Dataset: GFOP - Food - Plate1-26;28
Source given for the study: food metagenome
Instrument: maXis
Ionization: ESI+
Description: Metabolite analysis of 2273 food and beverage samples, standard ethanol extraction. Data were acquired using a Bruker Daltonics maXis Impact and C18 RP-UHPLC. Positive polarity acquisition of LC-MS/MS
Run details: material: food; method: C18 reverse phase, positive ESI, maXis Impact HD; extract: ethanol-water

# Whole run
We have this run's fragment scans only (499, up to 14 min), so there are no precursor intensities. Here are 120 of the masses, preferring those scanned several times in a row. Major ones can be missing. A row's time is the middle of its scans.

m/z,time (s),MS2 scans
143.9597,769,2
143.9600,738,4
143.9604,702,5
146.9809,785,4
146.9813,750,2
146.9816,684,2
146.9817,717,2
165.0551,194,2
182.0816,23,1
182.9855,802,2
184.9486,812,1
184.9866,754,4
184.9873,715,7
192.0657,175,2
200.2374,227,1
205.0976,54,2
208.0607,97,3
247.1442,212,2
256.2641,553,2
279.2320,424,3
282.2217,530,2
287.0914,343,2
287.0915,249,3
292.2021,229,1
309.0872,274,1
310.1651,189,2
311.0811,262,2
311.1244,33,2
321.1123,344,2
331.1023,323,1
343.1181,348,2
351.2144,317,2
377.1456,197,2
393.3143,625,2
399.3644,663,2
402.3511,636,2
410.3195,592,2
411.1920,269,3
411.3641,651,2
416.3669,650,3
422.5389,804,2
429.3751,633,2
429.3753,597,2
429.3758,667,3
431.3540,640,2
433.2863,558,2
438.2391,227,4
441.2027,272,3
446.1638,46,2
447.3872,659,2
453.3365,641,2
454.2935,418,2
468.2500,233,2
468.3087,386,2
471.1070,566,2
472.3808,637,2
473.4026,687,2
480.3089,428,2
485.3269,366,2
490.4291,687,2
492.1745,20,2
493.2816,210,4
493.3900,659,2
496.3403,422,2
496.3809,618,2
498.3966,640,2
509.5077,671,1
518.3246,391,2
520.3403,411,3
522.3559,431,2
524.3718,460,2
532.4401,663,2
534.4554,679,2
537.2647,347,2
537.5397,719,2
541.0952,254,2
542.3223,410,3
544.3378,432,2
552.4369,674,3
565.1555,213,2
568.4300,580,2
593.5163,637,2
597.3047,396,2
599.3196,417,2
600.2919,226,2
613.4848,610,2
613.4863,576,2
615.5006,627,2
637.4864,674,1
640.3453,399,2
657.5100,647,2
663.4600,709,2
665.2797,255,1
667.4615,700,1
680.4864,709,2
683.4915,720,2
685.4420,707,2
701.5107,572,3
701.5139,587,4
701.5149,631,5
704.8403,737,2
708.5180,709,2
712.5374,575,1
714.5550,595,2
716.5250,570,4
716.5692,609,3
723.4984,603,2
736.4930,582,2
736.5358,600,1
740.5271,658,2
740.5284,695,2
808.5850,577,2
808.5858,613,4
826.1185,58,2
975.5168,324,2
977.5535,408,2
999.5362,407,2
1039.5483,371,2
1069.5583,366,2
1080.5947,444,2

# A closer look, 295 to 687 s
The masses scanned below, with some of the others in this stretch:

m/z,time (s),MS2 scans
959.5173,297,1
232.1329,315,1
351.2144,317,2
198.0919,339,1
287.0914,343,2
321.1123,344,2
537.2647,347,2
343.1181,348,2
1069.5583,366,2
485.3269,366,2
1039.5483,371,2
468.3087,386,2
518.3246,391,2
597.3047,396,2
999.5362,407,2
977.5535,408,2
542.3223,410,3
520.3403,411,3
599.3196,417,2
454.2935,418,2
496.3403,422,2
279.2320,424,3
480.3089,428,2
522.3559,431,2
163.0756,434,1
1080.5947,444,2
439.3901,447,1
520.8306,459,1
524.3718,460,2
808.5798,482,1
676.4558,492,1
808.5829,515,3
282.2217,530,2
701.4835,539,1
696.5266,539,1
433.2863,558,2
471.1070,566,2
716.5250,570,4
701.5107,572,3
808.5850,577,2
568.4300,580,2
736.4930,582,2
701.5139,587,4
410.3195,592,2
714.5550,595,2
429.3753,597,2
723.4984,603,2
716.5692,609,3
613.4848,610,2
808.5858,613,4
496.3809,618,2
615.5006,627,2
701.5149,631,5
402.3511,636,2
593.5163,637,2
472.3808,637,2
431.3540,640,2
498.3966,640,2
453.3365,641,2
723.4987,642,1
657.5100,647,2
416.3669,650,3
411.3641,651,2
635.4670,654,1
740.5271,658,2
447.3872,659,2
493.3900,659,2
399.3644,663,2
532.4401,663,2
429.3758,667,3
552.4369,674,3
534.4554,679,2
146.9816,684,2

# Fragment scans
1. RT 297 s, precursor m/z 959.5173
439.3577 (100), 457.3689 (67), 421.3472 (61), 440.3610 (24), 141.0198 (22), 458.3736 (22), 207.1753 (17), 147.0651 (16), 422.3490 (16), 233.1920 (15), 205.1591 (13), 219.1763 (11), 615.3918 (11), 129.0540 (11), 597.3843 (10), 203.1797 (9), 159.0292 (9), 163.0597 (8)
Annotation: Tentatively CC1OC(OC2C(OC3C(OC4CCC5(C)C(CCC6(C)C5CC=C5C7CC(C)(CO)CC(O)C7(C)CCC56C)C4(C)CO)OC(C(=O)O)C(O)C3O)OC(CO)C(O)C2O)C(O)C(O)C1O or a related isomer (C48H78O19, [M+H]+).
Chance of each structure for C48H78O19 [M+H]+: CC1OC(OC2C(OC3C(OC4CCC5(C)C(CCC6(C)C5CC=C5C7CC(C)(CO)CC(O)C7(C)CCC56C)C4(C)CO)OC(C(=O)O)C(O)C3O)OC(CO)C(O)C2O)C(O)C(O)C1O: 0.26 | soyasaponin A3, CC1OC(OC2C(OC3C(OC4CCC5(C)C(CCC6(C)C5CC=C5C7CC(C)(C)C(O)C(O)C7(C)CCC56C)C4(C)CO)OC(C(=O)O)C(O)C3O)OC(CO)C(O)C2O)C(O)C(O)C1O: 0.11 | CC1OC(OC2C(OC3C(OC4CCC5(C)C(CCC6(C)C5CC=C5C7CC(C)(CO)C(C)C(O)C7(C)CCC56C)C4CO)OC(C(=O)O)C(O)C3O)OC(CO)C(O)C2O)C(O)C(O)C1O: 0.05 | other: 0.58
Annotated peaks: 615.3918: C36H55O8+ | 597.3843: C29H57O12+ | 457.3689: C30H49O3+ | 439.3577: C30H47O2+ | 421.3472: C30H45O+ | 207.1753: C14H23O+ | 205.1591: C14H21O+ | 203.1797: C15H23+ | 163.0597: C6H11O5+ | 159.0292: C6H7O5+ | 147.0651: C6H11O4+ | 129.0540: C6H9O3+

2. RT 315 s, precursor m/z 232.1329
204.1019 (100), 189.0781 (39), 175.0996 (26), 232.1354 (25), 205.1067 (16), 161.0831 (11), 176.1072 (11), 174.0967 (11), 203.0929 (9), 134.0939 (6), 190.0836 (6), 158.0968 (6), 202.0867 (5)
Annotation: Ion C14H18NO2+, likely [M+H]+ of C14H17NO2; structure open.
Chance of each structure for C14H17NO2 [M+H]+: 6-ethoxy-2,2,4-trimethylquinolin-8-one, CCOC1=CC(=O)C2=NC(C)(C)C=C(C)C2=C1: 0.17 | other: 0.83
Annotated peaks: 232.1354: C14H18NO2+ (precursor) | 204.1019: C12H14NO2+ | 202.0867: C12H12NO2+ | 189.0781: C11H11NO2+• | 176.1072: C11H14NO+ | 175.0996: C11H13NO+• | 161.0831: C10H11NO+• | 158.0968: C11H12N+

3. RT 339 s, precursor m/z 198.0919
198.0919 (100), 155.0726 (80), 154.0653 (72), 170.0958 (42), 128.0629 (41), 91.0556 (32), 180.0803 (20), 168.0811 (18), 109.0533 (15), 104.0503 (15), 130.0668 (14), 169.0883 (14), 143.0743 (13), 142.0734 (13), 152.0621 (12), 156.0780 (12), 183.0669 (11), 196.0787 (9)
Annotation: Ion C13H12NO+, likely [M+H]+ of C13H11NO; structure open. A better scan would help confirm this.
Annotated peaks: 198.0919: C13H12NO+ (precursor) | 180.0803: C13H10N+ | 169.0883: C12H11N+• | 168.0811: C12H10N+ | 155.0726: C11H9N+• | 154.0653: C11H8N+ | 152.0621: C12H8+• | 143.0743: C10H9N+• | 128.0629: C10H8+• | 109.0533: C6H7NO+• | 104.0503: C7H6N+

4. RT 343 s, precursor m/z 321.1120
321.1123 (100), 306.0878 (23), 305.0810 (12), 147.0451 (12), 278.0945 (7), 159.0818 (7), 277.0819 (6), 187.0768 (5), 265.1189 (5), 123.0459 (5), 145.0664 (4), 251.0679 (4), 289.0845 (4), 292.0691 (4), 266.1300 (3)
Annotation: Tentative composition C20H17O4+. A better scan would help confirm this.

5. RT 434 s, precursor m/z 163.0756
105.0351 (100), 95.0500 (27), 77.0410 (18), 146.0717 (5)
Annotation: Ion formula C10H11O2+; adduct and structure open. May be an in-source fragment. Much of the strong signal is not assigned to this ion.

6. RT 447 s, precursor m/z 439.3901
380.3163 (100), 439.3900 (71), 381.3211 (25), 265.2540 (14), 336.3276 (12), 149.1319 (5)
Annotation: Tentative composition C26H51N2O3+.
Annotated peaks: 439.3900: C26H51N2O3+ (precursor) | 380.3163: C23H42NO3+ | 336.3276: C22H42NO+ | 265.2540: C18H33O+ | 149.1319: C11H17+

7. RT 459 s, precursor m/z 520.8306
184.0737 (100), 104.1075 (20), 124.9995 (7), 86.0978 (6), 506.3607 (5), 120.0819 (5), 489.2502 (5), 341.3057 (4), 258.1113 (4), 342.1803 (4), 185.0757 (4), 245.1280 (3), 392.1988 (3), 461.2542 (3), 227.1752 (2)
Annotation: Low-mass fragments fit 120.0819 C8H10N+, 104.1075 C5H14NO+. Commonly read as 104.1075 (choline), though other structures fit.

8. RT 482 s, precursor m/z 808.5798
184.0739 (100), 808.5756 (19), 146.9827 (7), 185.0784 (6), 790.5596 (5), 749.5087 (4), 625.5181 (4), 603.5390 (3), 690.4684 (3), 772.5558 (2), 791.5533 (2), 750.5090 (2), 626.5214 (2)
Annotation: Tentative composition C44H84NNaO8P+. This ion alone may not settle the call.
Annotated peaks: 808.5756: C44H84NNaO8P+ (precursor) | 749.5087: C41H75NaO8P+ | 146.9827: C2H5NaO4P+

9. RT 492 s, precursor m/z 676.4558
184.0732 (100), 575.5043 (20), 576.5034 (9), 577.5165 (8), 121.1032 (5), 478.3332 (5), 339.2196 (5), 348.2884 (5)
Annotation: Ion C35H67NO9P+, likely [M+H]+ of C35H66NO9P; structure open. A better scan would help confirm this.
Annotated peaks: 184.0732: C5H15NO4P+

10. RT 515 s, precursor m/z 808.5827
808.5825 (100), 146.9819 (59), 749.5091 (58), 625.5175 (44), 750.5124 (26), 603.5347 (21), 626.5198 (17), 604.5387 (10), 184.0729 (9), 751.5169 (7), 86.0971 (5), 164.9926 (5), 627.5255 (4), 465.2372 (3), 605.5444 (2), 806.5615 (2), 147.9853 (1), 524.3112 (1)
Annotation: Ion C44H84NNaO8P+, likely [M+Na]+ of C44H84NO8P; structure open.
Annotated peaks: 808.5825: C44H84NNaO8P+ (precursor) | 749.5091: C41H75NaO8P+ | 465.2372: C23H39NaO6P+ | 164.9926: C2H7NaO5P+ | 146.9819: C2H5NaO4P+ | 86.0971: C5H12N+

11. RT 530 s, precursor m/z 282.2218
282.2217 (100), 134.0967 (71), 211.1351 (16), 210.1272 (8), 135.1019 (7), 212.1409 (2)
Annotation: Ion C20H28N+, likely [M+H]+ of C20H27N; structure open. Class: Benzene and substituted derivatives. A better scan would help confirm this.
Chance of each structure for C20H27N [M+H]+: N-phenyl-4-(2,4,4-trimethylpentan-2-yl)aniline, CC(C)(C)CC(C)(C)c1ccc(Nc2ccccc2)cc1: 0.29 | DBDPA, CC(C)(C)c1ccc(Nc2ccc(C(C)(C)C)cc2)cc1: 0.03 | other: 0.68
Annotated peaks: 282.2217: C20H28N+ (precursor) | 134.0967: C9H12N+

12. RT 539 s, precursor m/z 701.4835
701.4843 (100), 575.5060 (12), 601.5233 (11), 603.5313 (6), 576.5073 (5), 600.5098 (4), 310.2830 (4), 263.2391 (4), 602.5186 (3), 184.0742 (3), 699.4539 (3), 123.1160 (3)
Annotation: Tentative composition C36H70NaO11+. This ion alone may not settle the call.

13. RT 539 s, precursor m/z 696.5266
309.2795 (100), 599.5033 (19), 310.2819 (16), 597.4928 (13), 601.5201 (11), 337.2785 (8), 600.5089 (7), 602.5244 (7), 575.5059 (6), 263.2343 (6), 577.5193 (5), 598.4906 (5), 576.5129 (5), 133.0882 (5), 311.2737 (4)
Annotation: Tentatively CCCCCCCCC=CCCCCCCCC(=O)OCCOCCOCCOCCOCCOCCOCCOCCOCCO or a related isomer (C36H70O11, [M+NH4]+). Class: Fatty Acyls. A better scan would help confirm this.
Annotated peaks: 311.2737: C23H35+ | 309.2795: C20H37O2+

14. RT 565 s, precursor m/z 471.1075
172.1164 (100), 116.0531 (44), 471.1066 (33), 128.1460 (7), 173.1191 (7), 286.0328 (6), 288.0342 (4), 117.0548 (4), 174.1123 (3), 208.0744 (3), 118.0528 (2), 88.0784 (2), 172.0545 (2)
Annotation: Tentative formulas, best first: C19H23N2O10S+ 0.55. Top candidate: [M+H]+ of C19H22N2O10S. If C19H23N2O10S+: peaks explained: 288.0342 C14H10NO4S+, 172.1164 C9H18NS+, 116.0531 C5H10NS+.

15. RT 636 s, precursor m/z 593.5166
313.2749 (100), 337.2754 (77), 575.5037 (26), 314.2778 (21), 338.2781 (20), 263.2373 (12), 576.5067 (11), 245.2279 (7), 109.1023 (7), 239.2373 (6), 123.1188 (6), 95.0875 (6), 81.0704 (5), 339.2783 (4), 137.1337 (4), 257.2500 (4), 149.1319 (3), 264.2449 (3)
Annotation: Tentative composition C37H69O5+.
Annotated peaks: 575.5037: C37H67O4+ | 337.2754: C21H37O3+ | 313.2749: C19H37O3+ | 263.2373: C18H31O+ | 245.2279: C18H29+ | 239.2373: C16H31O+ | 137.1337: C10H17+ | 109.1023: C8H13+ | 81.0704: C6H9+

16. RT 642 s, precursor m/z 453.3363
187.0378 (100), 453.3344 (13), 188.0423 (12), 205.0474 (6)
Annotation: Tentative composition C28H46NaO3+.
Chance of each structure for C28H46O3 [M+Na]+: Cc1c(O)cc2c(c1C=O)OC(C)(CCCC(C)CCCC(C)CCCC(C)C)CC2: 0.11 | Cc1cc(O)c(C=O)c2c1OC(C)(CCCC(C)CCCC(C)CCCC(C)C)CC2: 0.10 | CC(=O)c1c(O)ccc2c1OC(C)(CCCC(C)CCCC(C)CCCC(C)C)CC2: 0.06 | CC(=O)c1cc2c(cc1O)OC(C)(CCCC(C)CCCC(C)CCCC(C)C)CC2: 0.04 | other: 0.69
Annotated peaks: 453.3344: C28H46NaO3+ (precursor) | 187.0378: C9H8NaO3+

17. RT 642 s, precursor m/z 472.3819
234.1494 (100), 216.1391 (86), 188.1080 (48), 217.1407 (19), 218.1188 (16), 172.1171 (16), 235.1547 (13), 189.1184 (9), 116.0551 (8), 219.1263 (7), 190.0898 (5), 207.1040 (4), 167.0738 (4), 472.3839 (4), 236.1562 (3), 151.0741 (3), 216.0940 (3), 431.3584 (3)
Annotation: Tentative composition C30H50NO3+.
Annotated peaks: 472.3839: C30H50NO3+ (precursor) | 234.1494: C14H20NO2+ | 218.1188: C13H16NO2+ | 216.1391: C14H18NO+ | 188.1080: C12H14NO+

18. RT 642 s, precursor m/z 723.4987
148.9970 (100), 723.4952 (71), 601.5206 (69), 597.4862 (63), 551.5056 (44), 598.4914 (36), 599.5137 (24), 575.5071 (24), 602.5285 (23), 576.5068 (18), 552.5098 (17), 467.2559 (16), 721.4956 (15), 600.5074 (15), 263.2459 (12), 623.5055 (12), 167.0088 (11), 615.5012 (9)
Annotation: Ion C41H72O8P+, likely [M+H]+ of C41H71O8P; structure open. A better scan would help confirm this.
Annotated peaks: 723.4952: C41H72O8P+ (precursor) | 623.5055: C41H67O4+ | 615.5012: C39H67O5+ | 602.5285: C39H70O4+• | 601.5206: C39H69O4+ | 575.5071: C37H67O4+ | 551.5056: C35H67O4+ | 467.2559: C25H40O6P+

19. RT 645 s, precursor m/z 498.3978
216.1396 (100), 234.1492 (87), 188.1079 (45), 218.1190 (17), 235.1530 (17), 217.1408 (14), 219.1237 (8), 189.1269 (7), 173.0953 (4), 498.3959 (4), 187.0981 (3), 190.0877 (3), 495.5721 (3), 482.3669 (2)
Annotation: Tentative composition C32H52NO3+.
Annotated peaks: 498.3959: C32H52NO3+ (precursor) | 234.1492: C14H20NO2+ | 218.1190: C13H16NO2+ | 216.1396: C14H18NO+ | 188.1079: C12H14NO+

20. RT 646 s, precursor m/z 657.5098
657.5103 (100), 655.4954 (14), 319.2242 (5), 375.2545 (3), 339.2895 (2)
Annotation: Ion formula C39H70NaO6+; adduct and structure open.

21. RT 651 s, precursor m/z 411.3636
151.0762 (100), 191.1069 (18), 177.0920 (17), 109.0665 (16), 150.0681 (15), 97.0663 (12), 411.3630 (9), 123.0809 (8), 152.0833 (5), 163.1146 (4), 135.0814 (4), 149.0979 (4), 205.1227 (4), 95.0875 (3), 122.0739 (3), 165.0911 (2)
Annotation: Low-mass fragments fit 151.0762 C9H11O2+, 123.0809 C8H11O+.

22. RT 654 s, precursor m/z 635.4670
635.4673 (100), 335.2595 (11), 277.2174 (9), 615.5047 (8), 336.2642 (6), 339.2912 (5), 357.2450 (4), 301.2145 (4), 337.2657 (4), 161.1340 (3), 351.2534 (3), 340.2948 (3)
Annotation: Tentative composition C39H64NaO5+.
Annotated peaks: 635.4673: C39H64NaO5+ (precursor) | 357.2450: C23H33O3+ | 351.2534: C21H35O4+ | 339.2912: C21H39O3+ | 335.2595: C21H35O3+ | 301.2145: C18H30NaO2+ | 277.2174: C18H29O2+

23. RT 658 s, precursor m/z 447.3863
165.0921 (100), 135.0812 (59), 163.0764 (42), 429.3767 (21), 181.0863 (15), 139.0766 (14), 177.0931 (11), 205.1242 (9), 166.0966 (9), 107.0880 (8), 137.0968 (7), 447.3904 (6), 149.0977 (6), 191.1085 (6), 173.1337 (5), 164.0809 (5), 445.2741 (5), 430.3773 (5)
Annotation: Tentative formulas, best first: C26H55O3S+ 0.10. Losses from the precursor: H2O to 429.3767. Low-mass fragments fit 173.1337 C13H17+, 165.0921 C10H13O2+, 137.0968 C9H13O+, 135.0812 C9H11O+.

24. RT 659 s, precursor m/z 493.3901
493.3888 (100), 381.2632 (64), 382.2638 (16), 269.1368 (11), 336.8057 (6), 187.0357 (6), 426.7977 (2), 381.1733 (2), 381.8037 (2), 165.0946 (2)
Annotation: Tentative formulas, best first: C30H53O5+ 0.20.

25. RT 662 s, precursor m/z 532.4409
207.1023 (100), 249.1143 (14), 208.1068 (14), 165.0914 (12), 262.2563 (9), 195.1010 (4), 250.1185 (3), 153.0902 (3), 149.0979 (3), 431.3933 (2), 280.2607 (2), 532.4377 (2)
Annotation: Tentative formulas, best first: C30H62NO4S+ 0.18.

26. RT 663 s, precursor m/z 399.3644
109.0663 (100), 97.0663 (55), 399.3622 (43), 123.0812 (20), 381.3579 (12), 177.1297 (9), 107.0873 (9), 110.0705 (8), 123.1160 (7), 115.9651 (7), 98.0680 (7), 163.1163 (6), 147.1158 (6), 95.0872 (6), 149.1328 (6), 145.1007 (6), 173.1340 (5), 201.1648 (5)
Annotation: Tentative composition C28H47O+. This spectrum alone may not be enough to confirm it.

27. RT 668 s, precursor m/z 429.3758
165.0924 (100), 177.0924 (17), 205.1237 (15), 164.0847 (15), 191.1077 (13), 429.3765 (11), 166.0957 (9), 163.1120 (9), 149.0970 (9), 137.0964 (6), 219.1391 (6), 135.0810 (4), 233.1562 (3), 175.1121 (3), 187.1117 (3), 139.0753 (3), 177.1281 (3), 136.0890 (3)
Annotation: Ion C29H49O2+, likely [M+H]+ of C29H48O2; structure open.
Annotated peaks: 429.3765: C29H49O2+ (precursor) | 219.1391: C14H19O2+ | 205.1237: C13H17O2+ | 191.1077: C12H15O2+ | 177.0924: C11H13O2+ | 165.0924: C10H13O2+ | 163.1120: C11H15O+ | 149.0970: C10H13O+ | 137.0964: C9H13O+

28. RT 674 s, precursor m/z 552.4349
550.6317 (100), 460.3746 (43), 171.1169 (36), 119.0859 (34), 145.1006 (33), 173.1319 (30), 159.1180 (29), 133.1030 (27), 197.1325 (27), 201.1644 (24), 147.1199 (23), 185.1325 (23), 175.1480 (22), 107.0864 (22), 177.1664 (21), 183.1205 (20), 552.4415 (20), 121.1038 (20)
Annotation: Low-mass fragments fit 171.1169 C13H15+, 159.1180 C12H15+, 119.0859 C9H11+, 107.0864 C8H11+.

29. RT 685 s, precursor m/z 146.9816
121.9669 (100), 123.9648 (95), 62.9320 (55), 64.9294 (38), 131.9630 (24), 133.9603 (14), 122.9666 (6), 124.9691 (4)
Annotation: Likely inorganic or metal-containing ion.

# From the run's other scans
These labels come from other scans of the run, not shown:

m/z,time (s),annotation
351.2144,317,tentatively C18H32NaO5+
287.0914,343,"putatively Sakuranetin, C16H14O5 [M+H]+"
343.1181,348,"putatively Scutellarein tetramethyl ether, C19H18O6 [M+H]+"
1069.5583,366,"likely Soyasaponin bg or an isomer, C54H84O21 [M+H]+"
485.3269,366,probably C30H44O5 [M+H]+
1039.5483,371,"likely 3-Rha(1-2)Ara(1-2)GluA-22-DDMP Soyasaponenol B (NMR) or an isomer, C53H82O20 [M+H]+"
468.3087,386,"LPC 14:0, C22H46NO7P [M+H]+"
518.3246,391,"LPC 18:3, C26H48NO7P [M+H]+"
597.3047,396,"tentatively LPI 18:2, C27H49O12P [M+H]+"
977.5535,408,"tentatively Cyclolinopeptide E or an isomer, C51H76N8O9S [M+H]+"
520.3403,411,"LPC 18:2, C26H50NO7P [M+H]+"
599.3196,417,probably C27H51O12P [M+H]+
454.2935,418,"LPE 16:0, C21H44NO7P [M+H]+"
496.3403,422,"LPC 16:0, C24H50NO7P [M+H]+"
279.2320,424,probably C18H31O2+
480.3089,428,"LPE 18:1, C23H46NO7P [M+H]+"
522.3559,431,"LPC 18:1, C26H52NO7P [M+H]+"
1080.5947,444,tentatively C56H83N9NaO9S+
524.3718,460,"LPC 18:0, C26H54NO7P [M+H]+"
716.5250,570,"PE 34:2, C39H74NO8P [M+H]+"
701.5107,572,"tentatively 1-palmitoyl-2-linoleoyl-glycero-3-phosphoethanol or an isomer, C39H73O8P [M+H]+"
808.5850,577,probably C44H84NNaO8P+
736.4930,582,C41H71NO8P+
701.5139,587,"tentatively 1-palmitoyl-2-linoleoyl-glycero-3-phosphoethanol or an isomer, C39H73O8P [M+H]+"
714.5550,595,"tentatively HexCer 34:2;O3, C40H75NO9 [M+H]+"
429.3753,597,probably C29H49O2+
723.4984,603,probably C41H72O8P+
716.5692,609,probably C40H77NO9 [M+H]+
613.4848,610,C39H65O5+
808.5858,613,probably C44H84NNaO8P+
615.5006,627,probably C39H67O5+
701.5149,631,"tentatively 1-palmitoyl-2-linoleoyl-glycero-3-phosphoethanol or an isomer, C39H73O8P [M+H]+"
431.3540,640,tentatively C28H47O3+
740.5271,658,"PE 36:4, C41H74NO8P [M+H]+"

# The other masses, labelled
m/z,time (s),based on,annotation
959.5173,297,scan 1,"tentatively CC1OC(OC2C(OC3C(OC4CCC5(C)C(CCC6(C)C5CC=C5C7CC(C)(CO)CC(O)C7(C)CCC56C)C4(C)CO)OC(C(=O)O)C(O)C3O)OC(CO)C(O)C2O)C(O)C(O)C1O or an isomer, C48H78O19 [M+H]+"
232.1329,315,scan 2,probably C14H17NO2 [M+H]+
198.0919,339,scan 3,probably C13H11NO [M+H]+
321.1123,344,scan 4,tentatively C20H17O4+
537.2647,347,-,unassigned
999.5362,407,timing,probably [M+Na]+ of the molecule that gives 977.5535 (tentatively Cyclolinopeptide E or an isomer)
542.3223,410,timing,probably [M+Na]+ of the molecule that gives 520.3403 (LPC 18:2)
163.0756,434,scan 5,probably C10H11O2+ (the spectrum may be mixed)
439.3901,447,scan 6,tentatively C26H51N2O3+
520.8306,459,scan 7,unassigned
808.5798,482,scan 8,tentatively C44H84NNaO8P+
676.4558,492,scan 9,probably C35H66NO9P [M+H]+
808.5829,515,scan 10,probably C44H84NO8P [M+Na]+
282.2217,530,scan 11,probably C20H27N [M+H]+
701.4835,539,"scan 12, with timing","probably [M+Na]+ of the molecule that gives 696.5266 (C36H70O11), usually a lab contaminant"
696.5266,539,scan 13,"tentatively CCCCCCCCC=CCCCCCCCC(=O)OCCOCCOCCOCCOCCOCCOCCOCCOCCO or an isomer, C36H70O11 [M+NH4]+, usually a lab contaminant"
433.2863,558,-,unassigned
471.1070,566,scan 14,unassigned
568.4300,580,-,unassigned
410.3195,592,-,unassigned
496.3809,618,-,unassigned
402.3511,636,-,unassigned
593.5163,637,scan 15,tentatively C37H69O5+
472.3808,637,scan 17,tentatively C30H50NO3+
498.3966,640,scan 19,tentatively C32H52NO3+
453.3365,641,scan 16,tentatively C28H46NaO3+
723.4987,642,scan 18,probably C41H71O8P [M+H]+
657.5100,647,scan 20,probably C39H70NaO6+
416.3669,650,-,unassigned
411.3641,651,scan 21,unassigned
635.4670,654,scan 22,tentatively C39H64NaO5+
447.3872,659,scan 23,unassigned
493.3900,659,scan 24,unassigned
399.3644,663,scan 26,tentatively C28H47O+
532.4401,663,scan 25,unassigned
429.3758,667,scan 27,probably C29H48O2 [M+H]+
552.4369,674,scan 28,unassigned
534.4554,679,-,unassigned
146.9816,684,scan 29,probably an inorganic or metal-containing ion

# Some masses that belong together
- At 408 s, 2 masses probably come from one molecule, tentatively Cyclolinopeptide E or an isomer (C51H76N8O9S): 977.5535 [M+H]+ and 999.5362 [M+Na]+.
- At 411 s, 2 masses probably come from one molecule, LPC 18:2 (C26H50NO7P): 520.3403 [M+H]+ and 542.3223 [M+Na]+.
- At 539 s, 2 masses probably come from one molecule, tentatively CCCCCCCCC=CCCCCCCCC(=O)OCCOCCOCCOCCOCCOCCOCCOCCOCCO or an isomer (C36H70O11), usually a lab contaminant: 696.5266 [M+NH4]+ and 701.4835 [M+Na]+.